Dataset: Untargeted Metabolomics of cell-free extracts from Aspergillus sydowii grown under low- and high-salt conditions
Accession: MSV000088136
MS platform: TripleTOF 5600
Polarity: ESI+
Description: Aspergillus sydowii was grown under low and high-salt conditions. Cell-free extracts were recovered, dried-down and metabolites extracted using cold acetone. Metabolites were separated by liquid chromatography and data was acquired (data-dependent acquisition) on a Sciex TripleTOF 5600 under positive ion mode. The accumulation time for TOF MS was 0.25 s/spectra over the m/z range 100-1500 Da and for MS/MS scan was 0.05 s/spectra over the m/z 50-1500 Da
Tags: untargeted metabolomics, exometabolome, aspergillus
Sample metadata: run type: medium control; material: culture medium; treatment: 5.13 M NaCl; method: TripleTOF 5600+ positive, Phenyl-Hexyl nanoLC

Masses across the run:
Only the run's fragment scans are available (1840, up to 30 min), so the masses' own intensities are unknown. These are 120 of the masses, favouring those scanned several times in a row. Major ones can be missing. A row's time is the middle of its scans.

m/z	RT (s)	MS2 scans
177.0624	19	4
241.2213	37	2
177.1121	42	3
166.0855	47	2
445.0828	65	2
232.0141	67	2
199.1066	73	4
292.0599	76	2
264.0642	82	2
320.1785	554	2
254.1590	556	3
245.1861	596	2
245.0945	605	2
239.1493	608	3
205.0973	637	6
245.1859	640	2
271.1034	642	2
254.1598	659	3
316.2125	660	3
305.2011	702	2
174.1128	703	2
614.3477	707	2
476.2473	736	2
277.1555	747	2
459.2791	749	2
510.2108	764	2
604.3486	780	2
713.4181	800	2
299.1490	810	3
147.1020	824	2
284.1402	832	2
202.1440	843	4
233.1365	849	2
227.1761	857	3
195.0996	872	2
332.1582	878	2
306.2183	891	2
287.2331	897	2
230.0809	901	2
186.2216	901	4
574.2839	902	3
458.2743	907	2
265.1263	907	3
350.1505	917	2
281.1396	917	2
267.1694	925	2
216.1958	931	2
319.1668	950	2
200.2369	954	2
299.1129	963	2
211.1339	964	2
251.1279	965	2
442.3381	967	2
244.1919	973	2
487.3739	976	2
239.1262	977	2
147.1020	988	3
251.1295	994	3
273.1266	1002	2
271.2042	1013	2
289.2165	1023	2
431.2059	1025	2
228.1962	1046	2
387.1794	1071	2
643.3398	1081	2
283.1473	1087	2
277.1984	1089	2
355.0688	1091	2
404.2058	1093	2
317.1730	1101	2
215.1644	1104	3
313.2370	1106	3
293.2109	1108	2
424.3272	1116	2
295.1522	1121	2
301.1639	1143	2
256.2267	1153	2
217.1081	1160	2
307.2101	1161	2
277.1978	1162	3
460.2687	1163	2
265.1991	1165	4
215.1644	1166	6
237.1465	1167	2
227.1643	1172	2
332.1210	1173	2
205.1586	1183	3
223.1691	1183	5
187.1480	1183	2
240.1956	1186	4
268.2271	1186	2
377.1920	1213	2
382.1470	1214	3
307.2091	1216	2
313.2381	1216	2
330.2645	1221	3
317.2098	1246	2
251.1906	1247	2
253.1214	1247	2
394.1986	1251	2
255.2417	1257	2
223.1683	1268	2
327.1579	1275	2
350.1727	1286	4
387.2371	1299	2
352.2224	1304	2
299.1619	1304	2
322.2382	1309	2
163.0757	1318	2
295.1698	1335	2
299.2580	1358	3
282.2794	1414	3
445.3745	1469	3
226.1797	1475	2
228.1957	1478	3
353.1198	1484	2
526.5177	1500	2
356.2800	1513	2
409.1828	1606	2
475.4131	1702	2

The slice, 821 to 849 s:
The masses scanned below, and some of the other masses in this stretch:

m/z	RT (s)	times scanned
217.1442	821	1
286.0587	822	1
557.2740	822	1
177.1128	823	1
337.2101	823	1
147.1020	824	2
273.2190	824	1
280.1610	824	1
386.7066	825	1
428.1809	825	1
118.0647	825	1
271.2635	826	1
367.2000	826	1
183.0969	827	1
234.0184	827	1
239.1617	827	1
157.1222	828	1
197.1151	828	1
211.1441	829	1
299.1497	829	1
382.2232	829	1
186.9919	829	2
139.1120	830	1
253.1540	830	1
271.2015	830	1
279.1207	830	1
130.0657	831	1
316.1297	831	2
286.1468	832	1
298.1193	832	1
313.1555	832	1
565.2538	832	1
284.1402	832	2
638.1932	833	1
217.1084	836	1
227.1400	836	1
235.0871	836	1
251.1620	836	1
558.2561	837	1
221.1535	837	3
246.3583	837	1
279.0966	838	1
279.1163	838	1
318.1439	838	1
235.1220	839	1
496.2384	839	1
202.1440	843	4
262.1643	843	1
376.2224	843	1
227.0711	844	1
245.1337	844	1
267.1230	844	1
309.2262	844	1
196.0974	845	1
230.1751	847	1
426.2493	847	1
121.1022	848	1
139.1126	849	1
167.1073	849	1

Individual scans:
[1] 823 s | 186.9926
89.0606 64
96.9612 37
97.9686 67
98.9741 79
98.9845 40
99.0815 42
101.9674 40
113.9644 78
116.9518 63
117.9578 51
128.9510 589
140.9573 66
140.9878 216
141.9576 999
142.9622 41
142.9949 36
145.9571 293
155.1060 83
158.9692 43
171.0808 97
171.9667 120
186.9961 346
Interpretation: Reads as inorganic or metal-containing ion. (p = 0.80)

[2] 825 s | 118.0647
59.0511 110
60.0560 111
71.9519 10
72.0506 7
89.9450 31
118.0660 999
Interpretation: Ion formula probably C8H8N+.

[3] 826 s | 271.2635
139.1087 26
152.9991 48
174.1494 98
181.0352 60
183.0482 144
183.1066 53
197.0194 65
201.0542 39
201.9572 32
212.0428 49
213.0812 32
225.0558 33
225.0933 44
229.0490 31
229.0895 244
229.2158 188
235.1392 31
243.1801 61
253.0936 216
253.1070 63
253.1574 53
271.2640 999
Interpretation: Ion formula probably C17H35O2+.

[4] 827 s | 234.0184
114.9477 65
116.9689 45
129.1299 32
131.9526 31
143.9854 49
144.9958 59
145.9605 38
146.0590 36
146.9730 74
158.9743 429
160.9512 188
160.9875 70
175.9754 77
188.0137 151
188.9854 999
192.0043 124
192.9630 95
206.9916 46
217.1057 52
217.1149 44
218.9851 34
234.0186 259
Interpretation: Reads as inorganic or metal-containing ion. (p = 0.80)

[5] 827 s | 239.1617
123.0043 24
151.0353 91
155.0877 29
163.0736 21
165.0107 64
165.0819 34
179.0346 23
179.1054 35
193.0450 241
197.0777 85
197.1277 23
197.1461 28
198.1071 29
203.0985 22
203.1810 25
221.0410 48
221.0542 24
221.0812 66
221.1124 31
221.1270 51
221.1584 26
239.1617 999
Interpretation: The ion is C12H24NaO3+. This ion alone may not settle the call.

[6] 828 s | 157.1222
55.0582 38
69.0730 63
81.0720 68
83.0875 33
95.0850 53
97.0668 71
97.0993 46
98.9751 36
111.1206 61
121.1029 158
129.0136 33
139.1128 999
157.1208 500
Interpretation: Formula candidates: C9H17O2+, score 0.93. If right, neutral C9H16O2, [M+H]+. Assuming C9H17O2+: assigned ions: 139.1128 C9H15O+, 121.1029 C9H13+, 95.0850 C7H11+. Neutral losses: H2O to 139.1128.

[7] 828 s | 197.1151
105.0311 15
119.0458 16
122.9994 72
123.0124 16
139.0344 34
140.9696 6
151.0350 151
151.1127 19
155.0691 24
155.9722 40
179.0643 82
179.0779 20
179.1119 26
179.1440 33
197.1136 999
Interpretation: Ion formula probably C9H18NaO3+. This ion alone may not settle the call.

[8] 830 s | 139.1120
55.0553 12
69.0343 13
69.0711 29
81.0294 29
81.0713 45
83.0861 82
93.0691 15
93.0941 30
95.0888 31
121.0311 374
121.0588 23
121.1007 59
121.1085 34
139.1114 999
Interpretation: The ion is C9H15O+. A better scan would help confirm this.

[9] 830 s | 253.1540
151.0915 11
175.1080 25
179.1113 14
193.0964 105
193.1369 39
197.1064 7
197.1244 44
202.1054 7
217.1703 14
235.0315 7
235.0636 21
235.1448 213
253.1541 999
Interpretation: Formula candidates: C13H21N2O3+, score 0.90. If right, neutral C13H20N2O3, [M+H]+. Assuming C13H21N2O3+: assigned ions: 235.1448 C13H19N2O2+, 193.0964 C10H13N2O2+, 175.1080 C7H15N2O3+. Neutral losses: H2O to 235.1448, C6H6 to 175.1080.

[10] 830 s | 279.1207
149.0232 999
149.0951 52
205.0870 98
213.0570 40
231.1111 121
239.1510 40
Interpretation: Ion formula probably C13H20NaO5+. This ion alone may not settle the call. (p = 0.72).
Fragment ions: 205.0870 = C12H13O3+; 149.0232 = C8H5O3+

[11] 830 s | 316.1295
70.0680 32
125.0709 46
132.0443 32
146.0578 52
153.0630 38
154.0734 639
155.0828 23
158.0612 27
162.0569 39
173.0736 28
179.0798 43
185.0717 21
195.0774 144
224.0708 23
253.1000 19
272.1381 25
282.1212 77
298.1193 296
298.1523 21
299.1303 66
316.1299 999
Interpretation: C16H18N3O4+; most likely C16H17N3O4 as [M+H]+. No structure assigned. (p = 0.97).
Fragment ions: 316.1299 = C16H18N3O4+ (precursor); 298.1193 = C16H16N3O3+ loss of H2O; 195.0774 = C9H11N2O3+ loss of C7H7NO; 162.0569 = C9H8NO2+ loss of C7H10N2O2; 158.0612 = C10H8NO+ loss of C6H10N2O3; 132.0443 = C8H6NO+ loss of C8H12N2O3; 125.0709 = C6H9N2O+ loss of C10H9NO3
Structure candidates for C16H17N3O4 [M+H]+, most likely first: 0.11 Asperochramide D, O=C1NC(CC2(O)C(=O)Nc3ccccc32)C(=O)N2CCCC12; 0.89 other

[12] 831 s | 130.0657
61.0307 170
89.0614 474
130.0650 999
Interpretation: The ion is C9H8N+. Possibly formed in the source.

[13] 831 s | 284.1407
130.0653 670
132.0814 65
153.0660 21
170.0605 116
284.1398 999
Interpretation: Putatively cyclo(L-Trp-L-Pro) (C16H17N3O2, [M+H]+): O=C1NC(Cc2c[nH]c3ccccc23)C(=O)N2CCCC12.
Fragment ions: 284.1398 = C16H18N3O2+ (precursor); 170.0605 = C11H8NO+ loss of C5H10N2O; 153.0660 = C7H9N2O2+ (piece *C1NC(=O)C2CCCN2C1=O); 132.0814 = C9H10N+ (piece *Cc1c[nH]c2ccccc12); 130.0653 = C9H8N+ indolylmethyl (quinolinium)

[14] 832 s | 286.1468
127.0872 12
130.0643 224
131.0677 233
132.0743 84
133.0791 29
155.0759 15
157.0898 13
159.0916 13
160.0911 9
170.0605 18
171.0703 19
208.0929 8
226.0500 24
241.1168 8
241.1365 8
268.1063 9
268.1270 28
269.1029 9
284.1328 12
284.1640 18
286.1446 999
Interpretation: Likely cyclo(L-Trp-L-Pro), O=C1NC(Cc2c[nH]c3ccccc23)C(=O)N2CCCC12 or a close isomer (C16H17N3O2, [M+H]+). (p = 0.83) Likely class: Carboxylic acids and derivatives. The selected precursor is its M+2 isotope peak.

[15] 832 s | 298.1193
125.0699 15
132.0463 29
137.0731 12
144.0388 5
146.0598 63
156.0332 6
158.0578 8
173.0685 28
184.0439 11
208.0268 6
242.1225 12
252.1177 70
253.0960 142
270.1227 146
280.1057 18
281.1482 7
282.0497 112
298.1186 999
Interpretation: Elutes with scan 11, and the two masses fit one molecule, C16H17N3O4, as [M+H]+ there and [M+H-H2O]+ here. The ion is then C16H16N3O3+.
Fragment ions: 298.1186 = C16H16N3O3+ (precursor); 270.1227 = C15H16N3O2+ loss of CO; 253.0960 = C15H13N2O2+ loss of CH3NO; 158.0578 = C5H8N3O3+ loss of C11H8; 146.0598 = C9H8NO+ loss of C7H8N2O2; 125.0699 = C6H9N2O+ loss of C10H7NO2
Structure candidates for C16H15N3O3 [M+H]+, most likely first: 0.10 O=C1Nc2ccccc2C1=CC1NC(=O)C2CCCN2C1=O (in silico); 0.90 other

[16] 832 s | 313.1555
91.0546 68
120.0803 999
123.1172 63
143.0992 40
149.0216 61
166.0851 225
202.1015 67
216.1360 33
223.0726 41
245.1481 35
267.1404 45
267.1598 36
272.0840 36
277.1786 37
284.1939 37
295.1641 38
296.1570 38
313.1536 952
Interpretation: C18H21N2O3+; most likely C18H20N2O3 as [M+H]+. No structure assigned. (p = 0.96). Likely class: Carboxylic acids and derivatives.
Fragment ions: 313.1536 = C18H21N2O3+ (precursor); 166.0851 = C9H12NO2+ loss of C9H9NO; 123.1172 = C9H15+ loss of C9H6N2O3; 120.0803 = C8H10N+ loss of C10H11NO3; 91.0546 = C7H7+
Structure candidates for C18H20N2O3 [M+H]+, most likely first: 0.39 Phe-Phe, NC(Cc1ccccc1)C(=O)NC(Cc1ccccc1)C(=O)O; 0.61 other

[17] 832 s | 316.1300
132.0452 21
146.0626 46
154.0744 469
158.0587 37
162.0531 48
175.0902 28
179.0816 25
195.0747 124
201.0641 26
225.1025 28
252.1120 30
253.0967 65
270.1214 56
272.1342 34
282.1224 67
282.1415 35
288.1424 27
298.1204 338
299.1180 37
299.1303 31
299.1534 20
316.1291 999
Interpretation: C16H18N3O4+; most likely C16H17N3O4 as [M+H]+. No structure assigned. (p = 0.96).
Fragment ions: 316.1291 = C16H18N3O4+ (precursor); 298.1204 = C16H16N3O3+ loss of H2O; 253.0967 = C15H13N2O2+ loss of CH5NO2; 252.1120 = C15H14N3O+ loss of CH2O2 + H2O; 225.1025 = C14H13N2O+ loss of C2H5NO3; 179.0816 = C9H11N2O2+ loss of C7H7NO2; 132.0452 = C8H6NO+ loss of C8H12N2O3
Structure candidates for C16H17N3O4 [M+H]+, most likely first: 0.11 Asperochramide D, O=C1NC(CC2(O)C(=O)Nc3ccccc32)C(=O)N2CCCC12; 0.89 other

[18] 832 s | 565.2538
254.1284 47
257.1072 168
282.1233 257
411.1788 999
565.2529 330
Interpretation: Ion formula probably C32H33N6O4+. (p = 0.58).
Fragment ions: 565.2529 = C32H33N6O4+ (precursor); 282.1233 = C16H16N3O2+; 257.1072 = C18H13N2+; 254.1284 = C15H16N3O+
Structure candidates for C32H32N6O4 [M+H]+, most likely first: 0.11 O=C1NC(Cc2cn(C34CC5C(=O)N6CCCC6C(=O)N5C3Nc3ccccc34)c3ccccc23)C(=O)N2CCCC12 (in silico); 0.08 Iso-naseseazine B, O=C1NC(Cc2c[nH]c3cc(C45CC6C(=O)N7CCCC7C(=O)N6C4Nc4ccccc45)ccc23)C(=O)N2CCCC12; 0.81 other

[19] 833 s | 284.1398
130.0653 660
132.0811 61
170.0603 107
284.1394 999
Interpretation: Neutral formula C16H17N3O2 ([M+H]+); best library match cyclo(L-Trp-L-Pro), SMILES c1(CC2NC(=O)C3CCCN3C2=O)c[nH]c2ccccc12.
Fragment ions: 284.1394 = C16H18N3O2+ (precursor); 170.0603 = C11H8NO+ loss of C5H10N2O; 132.0811 = C9H10N+ (piece *Cc1c[nH]c2ccccc12); 130.0653 = C9H8N+ indolylmethyl (quinolinium)

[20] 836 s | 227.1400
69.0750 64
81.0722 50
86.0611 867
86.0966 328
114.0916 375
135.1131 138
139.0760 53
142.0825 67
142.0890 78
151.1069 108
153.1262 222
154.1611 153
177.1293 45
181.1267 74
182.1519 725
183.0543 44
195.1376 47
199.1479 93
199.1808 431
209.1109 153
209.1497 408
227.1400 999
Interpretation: By mass alone: 151.1069 C5H15N2O3+, 86.0966 C5H12N+, 86.0611 C4H8NO+.

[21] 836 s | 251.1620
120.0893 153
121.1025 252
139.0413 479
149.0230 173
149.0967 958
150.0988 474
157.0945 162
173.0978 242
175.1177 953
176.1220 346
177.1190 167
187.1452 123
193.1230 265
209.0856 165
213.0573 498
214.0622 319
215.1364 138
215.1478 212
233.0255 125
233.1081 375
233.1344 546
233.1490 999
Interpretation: Neutral losses: CH2O2 + H2O to 187.1452.

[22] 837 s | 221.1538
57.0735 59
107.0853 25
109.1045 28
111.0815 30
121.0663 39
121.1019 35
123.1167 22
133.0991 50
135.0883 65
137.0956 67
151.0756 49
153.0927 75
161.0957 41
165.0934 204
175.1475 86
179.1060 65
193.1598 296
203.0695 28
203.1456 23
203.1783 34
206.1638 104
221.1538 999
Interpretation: C14H21O2+; most likely C14H20O2 as [M+H]+. No structure assigned. (p = 0.93).
Fragment ions: 221.1538 = C14H21O2+ (precursor); 193.1598 = C13H21O+ loss of CO; 179.1060 = C11H15O2+ loss of C3H6; 175.1475 = C13H19+ loss of CH2O2; 161.0957 = C11H13O+ loss of C3H8O; 153.0927 = C9H13O2+ loss of C5H8; 151.0756 = C9H11O2+ loss of C5H10; 137.0956 = C9H13O+ loss of C5H8O; 123.1167 = C9H15+ loss of C5H6O2; 121.1019 = C9H13+ loss of C5H8O2; 121.0663 = C8H9O+ loss of C6H12O; 111.0815 = C7H11O+ loss of C7H10O; 107.0853 = C8H11+ loss of C6H10O2
Structure candidates for C14H20O2 [M+H]+, most likely first: 0.16 2,6-Di-tert-butyl-1,4-benzoquinone, CC(C)(C)C1=CC(=O)C=C(C(C)(C)C)C1=O; 0.11 3,5-Di-tert-butyl-o-benzoquinone, CC(C)(C)C1=CC(=O)C(=O)C(C(C)(C)C)=C1; 0.05 CC(C)(C)C1=CC(=O)C(C(C)(C)C)=CC1=O; 0.68 other

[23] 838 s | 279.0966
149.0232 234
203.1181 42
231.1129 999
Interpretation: Ion formula probably C18H16OP+. A better scan would help confirm this. Some main peaks are unassigned, so the spectrum may be mixed.

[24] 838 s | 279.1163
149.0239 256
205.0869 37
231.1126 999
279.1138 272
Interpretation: C14H19N2O2S+; most likely C14H18N2O2S as [M+H]+. No structure assigned. (p = 0.96).
Fragment ions: 279.1138 = C14H19N2O2S+ (precursor); 231.1126 = C13H15N2O2+ loss of CH4S
Structure candidates for C14H18N2O2S [M+H]+, most likely first: 0.20 3-benzyl-6-(2-methylsulfanylethyl)piperazine-2,5-dione, CSCCC1NC(=O)C(Cc2ccccc2)NC1=O (in silico); 0.80 other

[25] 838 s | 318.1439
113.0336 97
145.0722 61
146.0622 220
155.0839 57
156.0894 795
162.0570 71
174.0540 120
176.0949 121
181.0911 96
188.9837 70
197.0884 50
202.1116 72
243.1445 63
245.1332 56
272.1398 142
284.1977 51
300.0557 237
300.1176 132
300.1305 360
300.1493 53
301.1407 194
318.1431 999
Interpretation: Neutral losses: CH2O2 to 272.1398, C6H10O5 to 156.0894. By mass alone: 113.0336 C4H5N2O2+.

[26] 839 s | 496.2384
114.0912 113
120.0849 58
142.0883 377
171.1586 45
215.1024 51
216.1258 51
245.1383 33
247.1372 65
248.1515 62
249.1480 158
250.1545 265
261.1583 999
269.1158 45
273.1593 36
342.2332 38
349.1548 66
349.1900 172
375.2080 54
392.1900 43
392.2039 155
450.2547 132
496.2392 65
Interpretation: Tentatively Silodosin, CC(Cc1cc2c(c(C(N)=O)c1)N(CCCO)CC2)NCCOc1ccccc1OCC(F)(F)F (C25H32F3N3O4, [M+H]+). A better scan would help confirm this. (p = 0.62).
Fragment ions: 496.2392 = C25H33F3N3O4+ (precursor); 114.0912 = C6H12NO+
Structure candidates for C25H32F3N3O4 [M+H]+, most likely first: 0.62 Silodosin, CC(Cc1cc2c(c(C(N)=O)c1)N(CCCO)CC2)NCCOc1ccccc1OCC(F)(F)F; 0.38 other

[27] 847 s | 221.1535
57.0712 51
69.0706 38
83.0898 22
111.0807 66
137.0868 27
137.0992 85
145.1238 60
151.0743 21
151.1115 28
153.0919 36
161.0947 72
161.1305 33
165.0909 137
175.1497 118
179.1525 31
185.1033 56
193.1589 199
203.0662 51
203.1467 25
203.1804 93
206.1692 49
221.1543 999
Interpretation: C14H21O2+; most likely C14H20O2 as [M+H]+. No structure assigned. (p = 0.87).
Fragment ions: 221.1543 = C14H21O2+ (precursor); 193.1589 = C13H21O+ loss of CO; 175.1497 = C13H19+ loss of CH2O2; 165.0909 = C10H13O2+ loss of C4H8; 153.0919 = C9H13O2+ loss of C5H8; 151.1115 = C10H15O+ loss of C4H6O; 151.0743 = C9H11O2+ loss of C5H10; 145.1238 = C8H17O2+ loss of C6H4; 111.0807 = C7H11O+ loss of C7H10O; 69.0706 = C5H9+ loss of C9H12O2; 57.0712 = C4H9+ loss of C10H12O2
Structure candidates for C14H20O2 [M+H]+, most likely first: 0.15 2,6-Di-tert-butyl-1,4-benzoquinone, CC(C)(C)C1=CC(=O)C=C(C(C)(C)C)C1=O; 0.11 3,5-Di-tert-butyl-o-benzoquinone, CC(C)(C)C1=CC(=O)C(=O)C(C(C)(C)C)=C1; 0.05 CC(C)(C)C1=CC(=O)C(C(C)(C)C)=CC1=O; 0.69 other

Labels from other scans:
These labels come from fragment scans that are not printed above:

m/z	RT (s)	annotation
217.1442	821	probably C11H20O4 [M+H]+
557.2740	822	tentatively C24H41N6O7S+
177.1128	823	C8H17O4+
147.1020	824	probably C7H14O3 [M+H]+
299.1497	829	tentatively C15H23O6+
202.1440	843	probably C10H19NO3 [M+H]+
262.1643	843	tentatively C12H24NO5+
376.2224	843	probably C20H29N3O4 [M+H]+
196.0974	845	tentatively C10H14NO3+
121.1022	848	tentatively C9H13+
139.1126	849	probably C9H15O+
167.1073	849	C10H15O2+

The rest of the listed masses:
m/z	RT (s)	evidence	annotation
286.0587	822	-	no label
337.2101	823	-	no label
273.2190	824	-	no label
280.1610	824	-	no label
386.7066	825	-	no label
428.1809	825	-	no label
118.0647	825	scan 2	tentatively C8H8N+
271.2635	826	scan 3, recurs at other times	tentatively C17H35O2+ (perhaps background, or a peak's tail)
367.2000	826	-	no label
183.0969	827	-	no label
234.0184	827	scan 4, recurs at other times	probably an inorganic or metal-containing ion (perhaps background, or a peak's tail)
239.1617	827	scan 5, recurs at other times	probably C12H24NaO3+ (perhaps background, or a peak's tail)
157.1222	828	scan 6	no label
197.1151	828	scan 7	tentatively C9H18NaO3+
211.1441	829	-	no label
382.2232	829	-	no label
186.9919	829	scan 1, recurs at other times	probably an inorganic or metal-containing ion (perhaps background, or a peak's tail)
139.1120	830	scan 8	probably C9H15O+
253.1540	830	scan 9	no label
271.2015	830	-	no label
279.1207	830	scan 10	tentatively C13H20NaO5+
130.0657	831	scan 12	probably C9H8N+
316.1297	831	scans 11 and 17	probably C16H17N3O4 [M+H]+
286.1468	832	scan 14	perhaps an isotope peak of C16H18N3O2+
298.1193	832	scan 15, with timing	probably [M+H-H2O]+ of the molecule that gives 316.1297 (C16H17N3O4)
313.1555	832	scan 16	probably C18H20N2O3 [M+H]+
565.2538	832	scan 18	tentatively C32H33N6O4+
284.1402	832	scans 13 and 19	putatively cyclo(L-Trp-L-Pro), C16H17N3O2 [M+H]+
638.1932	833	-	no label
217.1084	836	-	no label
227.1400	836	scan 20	no label
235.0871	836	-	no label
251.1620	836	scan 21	no label
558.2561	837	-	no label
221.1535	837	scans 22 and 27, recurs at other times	probably C14H20O2 [M+H]+ (perhaps background, or a peak's tail)
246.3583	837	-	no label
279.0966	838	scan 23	tentatively C18H16OP+ (the spectrum may be mixed)
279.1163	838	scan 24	probably C14H18N2O2S [M+H]+
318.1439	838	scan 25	no label
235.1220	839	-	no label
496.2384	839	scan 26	tentatively Silodosin, C25H32F3N3O4 [M+H]+
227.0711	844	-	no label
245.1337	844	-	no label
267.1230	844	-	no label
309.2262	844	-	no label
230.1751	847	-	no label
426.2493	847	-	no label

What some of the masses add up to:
- At 831 s, 2 masses probably come from one molecule, C16H17N3O4: 316.1297 [M+H]+ and 298.1193 [M+H-H2O]+.